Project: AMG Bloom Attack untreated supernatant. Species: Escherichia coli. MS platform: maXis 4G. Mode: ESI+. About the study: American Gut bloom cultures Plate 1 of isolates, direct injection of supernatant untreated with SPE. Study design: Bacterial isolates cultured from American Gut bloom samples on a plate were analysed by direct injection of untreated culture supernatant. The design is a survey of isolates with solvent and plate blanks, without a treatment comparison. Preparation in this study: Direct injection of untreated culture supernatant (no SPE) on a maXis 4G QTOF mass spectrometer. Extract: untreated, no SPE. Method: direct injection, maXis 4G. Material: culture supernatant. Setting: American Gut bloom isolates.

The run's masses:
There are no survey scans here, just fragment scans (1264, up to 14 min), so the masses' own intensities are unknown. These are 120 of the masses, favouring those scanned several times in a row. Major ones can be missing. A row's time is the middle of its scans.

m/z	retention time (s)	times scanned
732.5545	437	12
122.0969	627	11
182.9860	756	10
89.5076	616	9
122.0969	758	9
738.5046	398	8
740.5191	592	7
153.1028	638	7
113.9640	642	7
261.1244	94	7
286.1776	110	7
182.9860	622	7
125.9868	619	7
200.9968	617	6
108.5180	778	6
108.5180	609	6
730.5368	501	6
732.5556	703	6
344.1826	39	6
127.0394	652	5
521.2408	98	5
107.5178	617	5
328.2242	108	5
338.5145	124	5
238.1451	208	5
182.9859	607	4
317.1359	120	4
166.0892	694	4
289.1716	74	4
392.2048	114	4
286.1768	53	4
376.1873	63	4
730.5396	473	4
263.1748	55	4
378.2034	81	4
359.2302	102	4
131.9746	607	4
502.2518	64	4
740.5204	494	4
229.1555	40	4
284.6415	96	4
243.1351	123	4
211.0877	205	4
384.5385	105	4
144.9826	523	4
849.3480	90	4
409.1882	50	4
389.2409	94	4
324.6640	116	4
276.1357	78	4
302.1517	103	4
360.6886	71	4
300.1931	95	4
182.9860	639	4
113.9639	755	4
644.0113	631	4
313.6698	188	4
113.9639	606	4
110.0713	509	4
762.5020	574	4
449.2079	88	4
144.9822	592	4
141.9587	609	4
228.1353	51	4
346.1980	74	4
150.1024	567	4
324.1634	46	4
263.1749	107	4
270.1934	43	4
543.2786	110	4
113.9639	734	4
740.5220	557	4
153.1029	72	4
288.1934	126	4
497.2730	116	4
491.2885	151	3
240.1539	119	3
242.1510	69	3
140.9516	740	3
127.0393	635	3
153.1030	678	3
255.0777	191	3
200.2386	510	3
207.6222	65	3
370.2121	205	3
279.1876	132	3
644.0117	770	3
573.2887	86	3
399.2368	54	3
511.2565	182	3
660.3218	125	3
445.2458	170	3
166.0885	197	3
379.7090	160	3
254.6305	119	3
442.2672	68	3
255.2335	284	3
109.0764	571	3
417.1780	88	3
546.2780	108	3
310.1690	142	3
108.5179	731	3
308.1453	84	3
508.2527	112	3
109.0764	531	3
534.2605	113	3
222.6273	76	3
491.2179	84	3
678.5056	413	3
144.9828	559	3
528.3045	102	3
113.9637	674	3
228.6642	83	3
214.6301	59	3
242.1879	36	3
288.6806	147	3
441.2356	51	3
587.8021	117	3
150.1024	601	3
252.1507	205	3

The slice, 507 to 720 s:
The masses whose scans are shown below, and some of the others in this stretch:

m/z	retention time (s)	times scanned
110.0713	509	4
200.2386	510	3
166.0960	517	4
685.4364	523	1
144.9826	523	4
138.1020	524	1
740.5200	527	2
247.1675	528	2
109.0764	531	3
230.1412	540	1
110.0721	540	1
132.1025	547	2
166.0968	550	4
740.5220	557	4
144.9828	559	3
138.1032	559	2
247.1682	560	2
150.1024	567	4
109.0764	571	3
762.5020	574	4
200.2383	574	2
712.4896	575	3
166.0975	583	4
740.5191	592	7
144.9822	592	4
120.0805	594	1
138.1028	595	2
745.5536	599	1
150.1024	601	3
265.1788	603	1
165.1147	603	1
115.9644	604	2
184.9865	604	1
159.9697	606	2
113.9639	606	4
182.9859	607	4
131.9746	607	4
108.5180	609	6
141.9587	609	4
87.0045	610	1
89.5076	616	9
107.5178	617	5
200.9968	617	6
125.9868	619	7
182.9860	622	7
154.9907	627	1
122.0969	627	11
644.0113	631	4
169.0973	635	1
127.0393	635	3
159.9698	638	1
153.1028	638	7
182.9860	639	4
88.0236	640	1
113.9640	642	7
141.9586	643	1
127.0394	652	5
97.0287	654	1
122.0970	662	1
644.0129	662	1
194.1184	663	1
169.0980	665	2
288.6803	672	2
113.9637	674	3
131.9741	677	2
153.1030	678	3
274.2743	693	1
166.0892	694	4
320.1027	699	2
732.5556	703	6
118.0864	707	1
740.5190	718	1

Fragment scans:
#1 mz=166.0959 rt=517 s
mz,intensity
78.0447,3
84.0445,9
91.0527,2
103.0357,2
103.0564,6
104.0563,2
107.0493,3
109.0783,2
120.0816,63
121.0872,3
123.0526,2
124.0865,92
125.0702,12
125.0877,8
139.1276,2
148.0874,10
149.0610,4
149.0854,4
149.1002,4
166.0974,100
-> Low-mass fragments fit 124.0865 C6H10N3+, 84.0445 C4H6NO+.

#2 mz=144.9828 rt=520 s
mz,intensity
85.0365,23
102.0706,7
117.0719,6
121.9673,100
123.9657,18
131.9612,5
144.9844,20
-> Ion formula probably C2H7ClO3P+. A better scan would help confirm this. Some main peaks are unassigned, so the spectrum may be mixed.

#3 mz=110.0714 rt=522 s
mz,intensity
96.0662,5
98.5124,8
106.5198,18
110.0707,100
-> Ion formula probably C5H8N3+. A better scan would help confirm this.

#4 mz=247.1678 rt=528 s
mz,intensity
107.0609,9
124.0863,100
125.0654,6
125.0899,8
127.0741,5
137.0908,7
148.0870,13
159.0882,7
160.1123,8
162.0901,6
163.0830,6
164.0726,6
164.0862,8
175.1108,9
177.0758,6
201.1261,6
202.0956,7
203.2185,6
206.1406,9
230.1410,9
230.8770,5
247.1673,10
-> Ion formula probably C12H19N6+. A better scan would help confirm this.
Peak formulas, by exact mass: m/z 247.1673 C12H19N6+ precursor; m/z 230.1410 C12H16N5+; m/z 206.1406 C10H16N5+; m/z 148.0870 C8H10N3+; m/z 124.0863 C6H10N3+; m/z 107.0609 C6H7N2+

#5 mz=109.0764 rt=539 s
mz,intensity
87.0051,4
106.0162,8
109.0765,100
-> Ion formula probably C6H9N2+.

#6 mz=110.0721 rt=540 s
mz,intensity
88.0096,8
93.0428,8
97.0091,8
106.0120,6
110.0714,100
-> Ion formula probably C5H8N3+. A better scan would help confirm this.

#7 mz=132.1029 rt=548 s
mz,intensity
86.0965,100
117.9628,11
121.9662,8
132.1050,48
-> Likely formula C6H13NO2 ([M+H]+, ion C6H14NO2+). Likely class: Carboxylic acids and derivatives.
Peak formulas, by exact mass: m/z 86.0965 C5H12N+

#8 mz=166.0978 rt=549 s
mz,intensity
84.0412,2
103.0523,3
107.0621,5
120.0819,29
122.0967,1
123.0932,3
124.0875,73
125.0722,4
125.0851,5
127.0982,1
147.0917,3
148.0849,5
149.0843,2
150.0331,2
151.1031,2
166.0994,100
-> Ranked ion formulas (unconfirmed): C8H12N3O+, score 0.68. The first would be C8H11N3O as [M+H]+. Assuming C8H12N3O+: fragments: 125.0722 C6H9N2O+, 124.0875 C6H10N3+. Precursor loses C2H2O to 124.0875.

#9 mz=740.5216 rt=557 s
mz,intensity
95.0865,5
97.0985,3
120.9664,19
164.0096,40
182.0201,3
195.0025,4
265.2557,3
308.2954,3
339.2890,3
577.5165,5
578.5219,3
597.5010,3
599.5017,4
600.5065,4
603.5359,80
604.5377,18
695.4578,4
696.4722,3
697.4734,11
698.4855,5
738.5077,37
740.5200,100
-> Tentatively the lipid PE 34:1 (C39H76NO8P, [M+Na]+). A better scan would help confirm this.
Peak formulas, by exact mass: m/z 740.5200 C39H76NNaO8P+ precursor; m/z 600.5065 C33H72NNaO4P+; m/z 599.5017 C37H68NaO4+; m/z 195.0025 C3H9NaO6P+; m/z 164.0096 C2H8NNaO4P+; m/z 95.0865 C7H11+

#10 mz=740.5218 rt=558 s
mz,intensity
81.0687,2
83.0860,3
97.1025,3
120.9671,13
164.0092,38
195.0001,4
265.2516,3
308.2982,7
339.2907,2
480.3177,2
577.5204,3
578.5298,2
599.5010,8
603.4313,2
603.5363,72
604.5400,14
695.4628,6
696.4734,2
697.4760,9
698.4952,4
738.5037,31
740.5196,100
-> Tentatively the lipid PE 34:1 (C39H76NO8P, [M+Na]+). A better scan would help confirm this.
Peak formulas, by exact mass: m/z 740.5196 C39H76NNaO8P+ precursor; m/z 697.4760 C37H71NaO8P+; m/z 695.4628 C37H69NaO8P+; m/z 599.5010 C37H68NaO4+; m/z 164.0092 C2H8NNaO4P+; m/z 83.0860 C6H11+

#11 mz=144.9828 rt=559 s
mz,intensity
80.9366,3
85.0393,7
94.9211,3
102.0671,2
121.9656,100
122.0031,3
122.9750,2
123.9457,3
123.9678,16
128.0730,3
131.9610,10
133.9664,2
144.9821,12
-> Reads as inorganic or metal-containing ion.

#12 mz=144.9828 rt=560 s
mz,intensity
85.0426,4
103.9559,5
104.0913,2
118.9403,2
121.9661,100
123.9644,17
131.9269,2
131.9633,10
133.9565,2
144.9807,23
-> Reads as inorganic or metal-containing ion.

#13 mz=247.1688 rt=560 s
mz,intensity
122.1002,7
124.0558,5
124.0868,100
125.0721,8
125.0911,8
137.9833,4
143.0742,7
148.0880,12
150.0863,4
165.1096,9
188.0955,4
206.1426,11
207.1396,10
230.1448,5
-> Ion formula probably C12H19N6+. A better scan would help confirm this.
Peak formulas, by exact mass: m/z 148.0880 C8H10N3+; m/z 124.0868 C6H10N3+

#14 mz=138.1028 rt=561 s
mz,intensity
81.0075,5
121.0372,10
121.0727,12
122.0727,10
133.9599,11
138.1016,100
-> Likely formula C7H11N3 ([M+H]+, ion C7H12N3+).

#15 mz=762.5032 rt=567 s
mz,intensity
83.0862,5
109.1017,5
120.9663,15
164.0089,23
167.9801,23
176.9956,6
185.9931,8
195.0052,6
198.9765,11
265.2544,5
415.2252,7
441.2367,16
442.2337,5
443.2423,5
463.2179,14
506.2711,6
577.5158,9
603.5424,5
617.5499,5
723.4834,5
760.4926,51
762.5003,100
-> Low-mass fragments fit 109.1017 C8H13+, 83.0862 C6H11+.

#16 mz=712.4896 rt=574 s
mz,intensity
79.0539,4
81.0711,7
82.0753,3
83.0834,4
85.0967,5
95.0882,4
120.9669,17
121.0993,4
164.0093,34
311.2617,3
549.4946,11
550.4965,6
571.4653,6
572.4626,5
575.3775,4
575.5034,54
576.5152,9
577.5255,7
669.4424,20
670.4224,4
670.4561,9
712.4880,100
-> Likely formula C37H72NO8P ([M+Na]+, ion C37H72NNaO8P+). Likely class: Glycerophospholipids.
Peak formulas, by exact mass: m/z 712.4880 C37H72NNaO8P+ precursor; m/z 576.5152 C33H71NO4P+; m/z 575.5034 C35H68NaO4+; m/z 164.0093 C2H8NNaO4P+; m/z 79.0539 C6H7+

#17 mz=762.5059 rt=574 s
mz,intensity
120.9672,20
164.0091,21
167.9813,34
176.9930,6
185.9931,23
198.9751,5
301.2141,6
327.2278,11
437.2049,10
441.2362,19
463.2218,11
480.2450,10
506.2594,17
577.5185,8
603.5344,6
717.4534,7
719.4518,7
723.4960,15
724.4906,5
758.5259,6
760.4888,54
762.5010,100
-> Ion formula probably C41H74NNaO8P+. The call may need more than this one scan.

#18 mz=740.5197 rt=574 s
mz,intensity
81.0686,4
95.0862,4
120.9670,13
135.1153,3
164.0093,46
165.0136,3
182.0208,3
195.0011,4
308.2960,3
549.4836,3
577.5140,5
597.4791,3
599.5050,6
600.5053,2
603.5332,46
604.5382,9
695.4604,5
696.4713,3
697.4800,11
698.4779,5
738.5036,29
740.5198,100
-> Tentatively the lipid PE 34:1 (C39H76NO8P, [M+Na]+). A better scan would help confirm this.
Peak formulas, by exact mass: m/z 740.5198 C39H76NNaO8P+ precursor; m/z 698.4779 C36H70NNaO8P+; m/z 697.4800 C37H71NaO8P+; m/z 695.4604 C37H69NaO8P+; m/z 603.5332 C37H72NaO4+; m/z 308.2960 C20H38NO+; m/z 164.0093 C2H8NNaO4P+; m/z 95.0862 C7H11+

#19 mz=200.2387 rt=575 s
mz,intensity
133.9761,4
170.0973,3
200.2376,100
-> Ion formula probably C13H30N+. A better scan would help confirm this.

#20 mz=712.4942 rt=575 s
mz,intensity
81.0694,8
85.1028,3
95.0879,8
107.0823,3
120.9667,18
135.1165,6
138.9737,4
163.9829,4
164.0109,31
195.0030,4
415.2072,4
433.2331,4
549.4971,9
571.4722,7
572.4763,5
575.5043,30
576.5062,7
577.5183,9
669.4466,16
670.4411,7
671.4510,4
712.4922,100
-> Likely formula C37H72NO8P ([M+Na]+, ion C37H72NNaO8P+). Likely class: Glycerophospholipids.
Peak formulas, by exact mass: m/z 712.4922 C37H72NNaO8P+ precursor; m/z 670.4411 C34H66NNaO8P+; m/z 669.4466 C35H67NaO8P+; m/z 577.5183 C35H70NaO4+; m/z 575.5043 C35H68NaO4+; m/z 572.4763 C31H68NNaO4P+; m/z 571.4722 C35H64NaO4+; m/z 195.0030 C3H9NaO6P+; m/z 135.1165 C10H15+; m/z 81.0694 C6H9+

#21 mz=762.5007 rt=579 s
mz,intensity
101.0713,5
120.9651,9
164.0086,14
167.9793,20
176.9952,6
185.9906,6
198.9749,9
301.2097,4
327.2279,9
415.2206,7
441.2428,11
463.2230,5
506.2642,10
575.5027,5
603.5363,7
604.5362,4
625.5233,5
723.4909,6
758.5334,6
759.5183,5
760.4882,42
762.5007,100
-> Low-mass fragments fit 101.0713 C4H9N2O+.

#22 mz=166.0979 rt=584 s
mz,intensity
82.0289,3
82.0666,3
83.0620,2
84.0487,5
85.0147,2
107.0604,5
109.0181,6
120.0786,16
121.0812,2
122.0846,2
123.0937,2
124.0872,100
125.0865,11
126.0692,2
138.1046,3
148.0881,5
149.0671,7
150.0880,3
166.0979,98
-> Likely formula C8H11N3O ([M+H]+, ion C8H12N3O+). A better scan would help confirm this.
Peak formulas, by exact mass: m/z 166.0979 C8H12N3O+ precursor; m/z 148.0881 C8H10N3+; m/z 124.0872 C6H10N3+; m/z 107.0604 C6H7N2+
Structure candidates for C8H11N3O [M+H]+, most likely first: N-(2,5-dimethylpyrimidin-4-yl)acetamide, CC(=O)Nc1nc(C)ncc1C (in silico), p=0.07; N-(4,6-dimethylpyrimidin-2-yl)acetamide, CC(=O)Nc1nc(C)cc(C)n1, p=0.03; other, p=0.90

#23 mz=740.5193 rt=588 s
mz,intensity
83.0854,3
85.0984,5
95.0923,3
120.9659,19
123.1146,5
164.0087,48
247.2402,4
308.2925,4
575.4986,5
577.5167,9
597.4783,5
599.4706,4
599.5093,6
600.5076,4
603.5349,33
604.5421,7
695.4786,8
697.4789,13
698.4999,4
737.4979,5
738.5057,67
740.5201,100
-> Ion formula probably C39H76NNaO8P+. This ion alone may not settle the call.
Peak formulas, by exact mass: m/z 740.5201 C39H76NNaO8P+ precursor; m/z 697.4789 C37H71NaO8P+; m/z 604.5421 C35H75NO4P+; m/z 603.5349 C37H72NaO4+; m/z 600.5076 C33H72NNaO4P+; m/z 599.4706 C38H63O5+; m/z 308.2925 C18H39NNaO+; m/z 164.0087 C2H8NNaO4P+; m/z 83.0854 C6H11+

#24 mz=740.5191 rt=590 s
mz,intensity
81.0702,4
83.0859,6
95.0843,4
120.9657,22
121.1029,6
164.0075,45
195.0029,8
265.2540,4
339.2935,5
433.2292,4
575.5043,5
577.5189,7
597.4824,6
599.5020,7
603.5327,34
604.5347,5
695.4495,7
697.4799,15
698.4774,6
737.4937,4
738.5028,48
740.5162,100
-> Ion formula probably C39H76NNaO8P+. This ion alone may not settle the call.
Peak formulas, by exact mass: m/z 740.5162 C39H76NNaO8P+ precursor; m/z 698.4774 C36H70NNaO8P+; m/z 697.4799 C37H71NaO8P+; m/z 603.5327 C37H72NaO4+; m/z 599.5020 C37H68NaO4+; m/z 265.2540 C18H33O+; m/z 195.0029 C3H9NaO6P+; m/z 83.0859 C6H11+; m/z 81.0702 C6H9+

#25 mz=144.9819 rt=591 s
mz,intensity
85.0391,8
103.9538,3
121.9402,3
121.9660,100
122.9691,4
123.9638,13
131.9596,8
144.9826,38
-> Reads as inorganic or metal-containing ion.

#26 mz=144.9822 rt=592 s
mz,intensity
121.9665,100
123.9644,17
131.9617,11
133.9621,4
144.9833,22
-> Reads as inorganic or metal-containing ion.

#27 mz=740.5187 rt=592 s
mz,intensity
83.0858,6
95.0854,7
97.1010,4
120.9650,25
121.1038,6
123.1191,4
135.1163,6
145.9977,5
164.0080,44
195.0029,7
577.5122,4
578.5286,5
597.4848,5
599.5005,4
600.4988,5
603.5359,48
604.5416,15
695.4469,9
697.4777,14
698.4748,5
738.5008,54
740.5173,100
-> Low-mass fragments fit 135.1163 C10H15+, 97.1010 C7H13+, 95.0854 C7H11+, 83.0858 C6H11+.

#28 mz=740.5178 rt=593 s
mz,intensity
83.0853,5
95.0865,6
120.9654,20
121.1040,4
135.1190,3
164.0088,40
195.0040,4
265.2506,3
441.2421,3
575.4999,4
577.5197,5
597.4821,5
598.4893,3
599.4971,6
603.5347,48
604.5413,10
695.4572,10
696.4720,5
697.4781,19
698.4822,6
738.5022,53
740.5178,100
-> Precursor loses C2H7N to 695.4572, C2H8NO4P to 599.4971. Low-mass fragments fit 95.0865 C7H11+, 83.0853 C6H11+.

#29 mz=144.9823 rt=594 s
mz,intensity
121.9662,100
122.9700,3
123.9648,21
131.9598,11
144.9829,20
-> Reads as inorganic or metal-containing ion.

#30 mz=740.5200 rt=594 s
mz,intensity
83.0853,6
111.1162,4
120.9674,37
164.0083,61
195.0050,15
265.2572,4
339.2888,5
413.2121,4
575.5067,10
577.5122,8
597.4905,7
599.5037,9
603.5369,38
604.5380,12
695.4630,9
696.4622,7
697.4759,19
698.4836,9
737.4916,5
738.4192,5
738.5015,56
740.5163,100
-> Tentatively the lipid PE 34:1 (C39H76NO8P, [M+Na]+). This ion alone may not settle the call.
Peak formulas, by exact mass: m/z 740.5163 C39H76NNaO8P+ precursor; m/z 697.4759 C37H71NaO8P+; m/z 696.4622 C36H68NNaO8P+; m/z 695.4630 C37H69NaO8P+; m/z 599.5037 C37H68NaO4+; m/z 575.5067 C37H67O4+; m/z 164.0083 C2H8NNaO4P+; m/z 111.1162 C8H15+; m/z 83.0853 C6H11+

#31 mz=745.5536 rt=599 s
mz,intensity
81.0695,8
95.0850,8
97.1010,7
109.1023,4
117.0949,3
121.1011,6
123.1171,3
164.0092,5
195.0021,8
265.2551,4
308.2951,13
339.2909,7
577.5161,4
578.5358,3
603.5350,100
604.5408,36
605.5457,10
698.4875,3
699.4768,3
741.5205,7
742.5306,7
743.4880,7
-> Low-mass fragments fit 121.1011 C9H13+, 97.1010 C7H13+, 95.0850 C7H11+, 81.0695 C6H9+.

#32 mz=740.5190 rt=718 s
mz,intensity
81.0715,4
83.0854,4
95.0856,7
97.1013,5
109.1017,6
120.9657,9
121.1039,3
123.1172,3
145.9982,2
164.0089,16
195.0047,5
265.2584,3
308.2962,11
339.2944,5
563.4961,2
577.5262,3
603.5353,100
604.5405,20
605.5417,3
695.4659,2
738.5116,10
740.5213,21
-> Tentatively the lipid PE 34:1 (C39H76NO8P, [M+Na]+). This ion alone may not settle the call.
Peak formulas, by exact mass: m/z 740.5213 C39H76NNaO8P+ precursor; m/z 603.5353 C37H72NaO4+; m/z 308.2962 C20H38NO+; m/z 164.0089 C2H8NNaO4P+; m/z 109.1017 C8H13+; m/z 97.1013 C7H13+; m/z 95.0856 C7H11+

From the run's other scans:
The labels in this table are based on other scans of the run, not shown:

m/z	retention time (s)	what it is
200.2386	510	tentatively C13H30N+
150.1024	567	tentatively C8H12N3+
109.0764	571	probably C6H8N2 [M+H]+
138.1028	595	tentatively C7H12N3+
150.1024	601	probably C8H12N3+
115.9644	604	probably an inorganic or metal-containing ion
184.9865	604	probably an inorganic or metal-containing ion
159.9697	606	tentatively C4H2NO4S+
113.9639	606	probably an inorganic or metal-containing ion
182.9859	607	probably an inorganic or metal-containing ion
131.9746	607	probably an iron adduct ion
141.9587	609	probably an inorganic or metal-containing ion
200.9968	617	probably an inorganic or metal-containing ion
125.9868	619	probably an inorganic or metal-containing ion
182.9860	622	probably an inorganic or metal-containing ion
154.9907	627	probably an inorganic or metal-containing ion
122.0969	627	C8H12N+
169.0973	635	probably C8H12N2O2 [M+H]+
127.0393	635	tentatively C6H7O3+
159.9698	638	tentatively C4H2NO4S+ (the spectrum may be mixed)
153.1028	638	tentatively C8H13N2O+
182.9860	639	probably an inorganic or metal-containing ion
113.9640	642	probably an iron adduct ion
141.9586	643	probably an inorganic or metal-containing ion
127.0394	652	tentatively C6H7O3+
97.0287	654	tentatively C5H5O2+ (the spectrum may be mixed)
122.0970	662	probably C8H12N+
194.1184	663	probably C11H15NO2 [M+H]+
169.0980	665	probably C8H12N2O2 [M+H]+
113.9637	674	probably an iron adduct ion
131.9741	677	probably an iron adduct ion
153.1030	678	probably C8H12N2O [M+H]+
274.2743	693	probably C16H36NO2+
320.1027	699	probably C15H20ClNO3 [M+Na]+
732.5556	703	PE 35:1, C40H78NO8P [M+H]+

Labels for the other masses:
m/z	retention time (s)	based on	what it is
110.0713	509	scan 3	tentatively C5H8N3+
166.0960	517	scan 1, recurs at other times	unlabelled (perhaps background, or a peak's tail)
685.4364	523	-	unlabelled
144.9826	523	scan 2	tentatively C2H7ClO3P+ (the spectrum may be mixed)
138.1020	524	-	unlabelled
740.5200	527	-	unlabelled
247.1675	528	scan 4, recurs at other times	tentatively C12H19N6+ (perhaps background, or a peak's tail)
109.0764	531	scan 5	tentatively C6H9N2+
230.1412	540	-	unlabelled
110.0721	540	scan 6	tentatively C5H8N3+
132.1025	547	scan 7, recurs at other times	probably C6H13NO2 [M+H]+ (perhaps background, or a peak's tail)
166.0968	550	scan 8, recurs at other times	unlabelled (perhaps background, or a peak's tail)
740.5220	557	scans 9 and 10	tentatively PE 34:1, C39H76NO8P [M+Na]+
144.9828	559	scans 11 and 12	probably an inorganic or metal-containing ion
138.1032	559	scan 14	probably C7H11N3 [M+H]+
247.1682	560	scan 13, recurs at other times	tentatively C12H19N6+ (perhaps background, or a peak's tail)
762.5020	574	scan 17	tentatively C41H74NNaO8P+
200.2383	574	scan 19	tentatively C13H30N+
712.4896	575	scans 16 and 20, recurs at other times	probably C37H72NO8P [M+Na]+ (perhaps background, or a peak's tail)
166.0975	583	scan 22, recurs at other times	probably C8H11N3O [M+H]+ (perhaps background, or a peak's tail)
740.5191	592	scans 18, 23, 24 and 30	tentatively PE 34:1, C39H76NO8P [M+Na]+
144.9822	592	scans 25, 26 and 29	probably an inorganic or metal-containing ion
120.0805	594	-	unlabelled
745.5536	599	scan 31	unlabelled
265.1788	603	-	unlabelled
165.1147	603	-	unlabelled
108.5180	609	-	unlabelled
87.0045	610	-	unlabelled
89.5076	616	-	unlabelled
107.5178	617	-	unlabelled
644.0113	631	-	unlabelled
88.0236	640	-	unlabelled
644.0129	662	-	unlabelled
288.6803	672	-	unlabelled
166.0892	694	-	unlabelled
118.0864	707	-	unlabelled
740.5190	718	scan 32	tentatively PE 34:1, C39H76NO8P [M+Na]+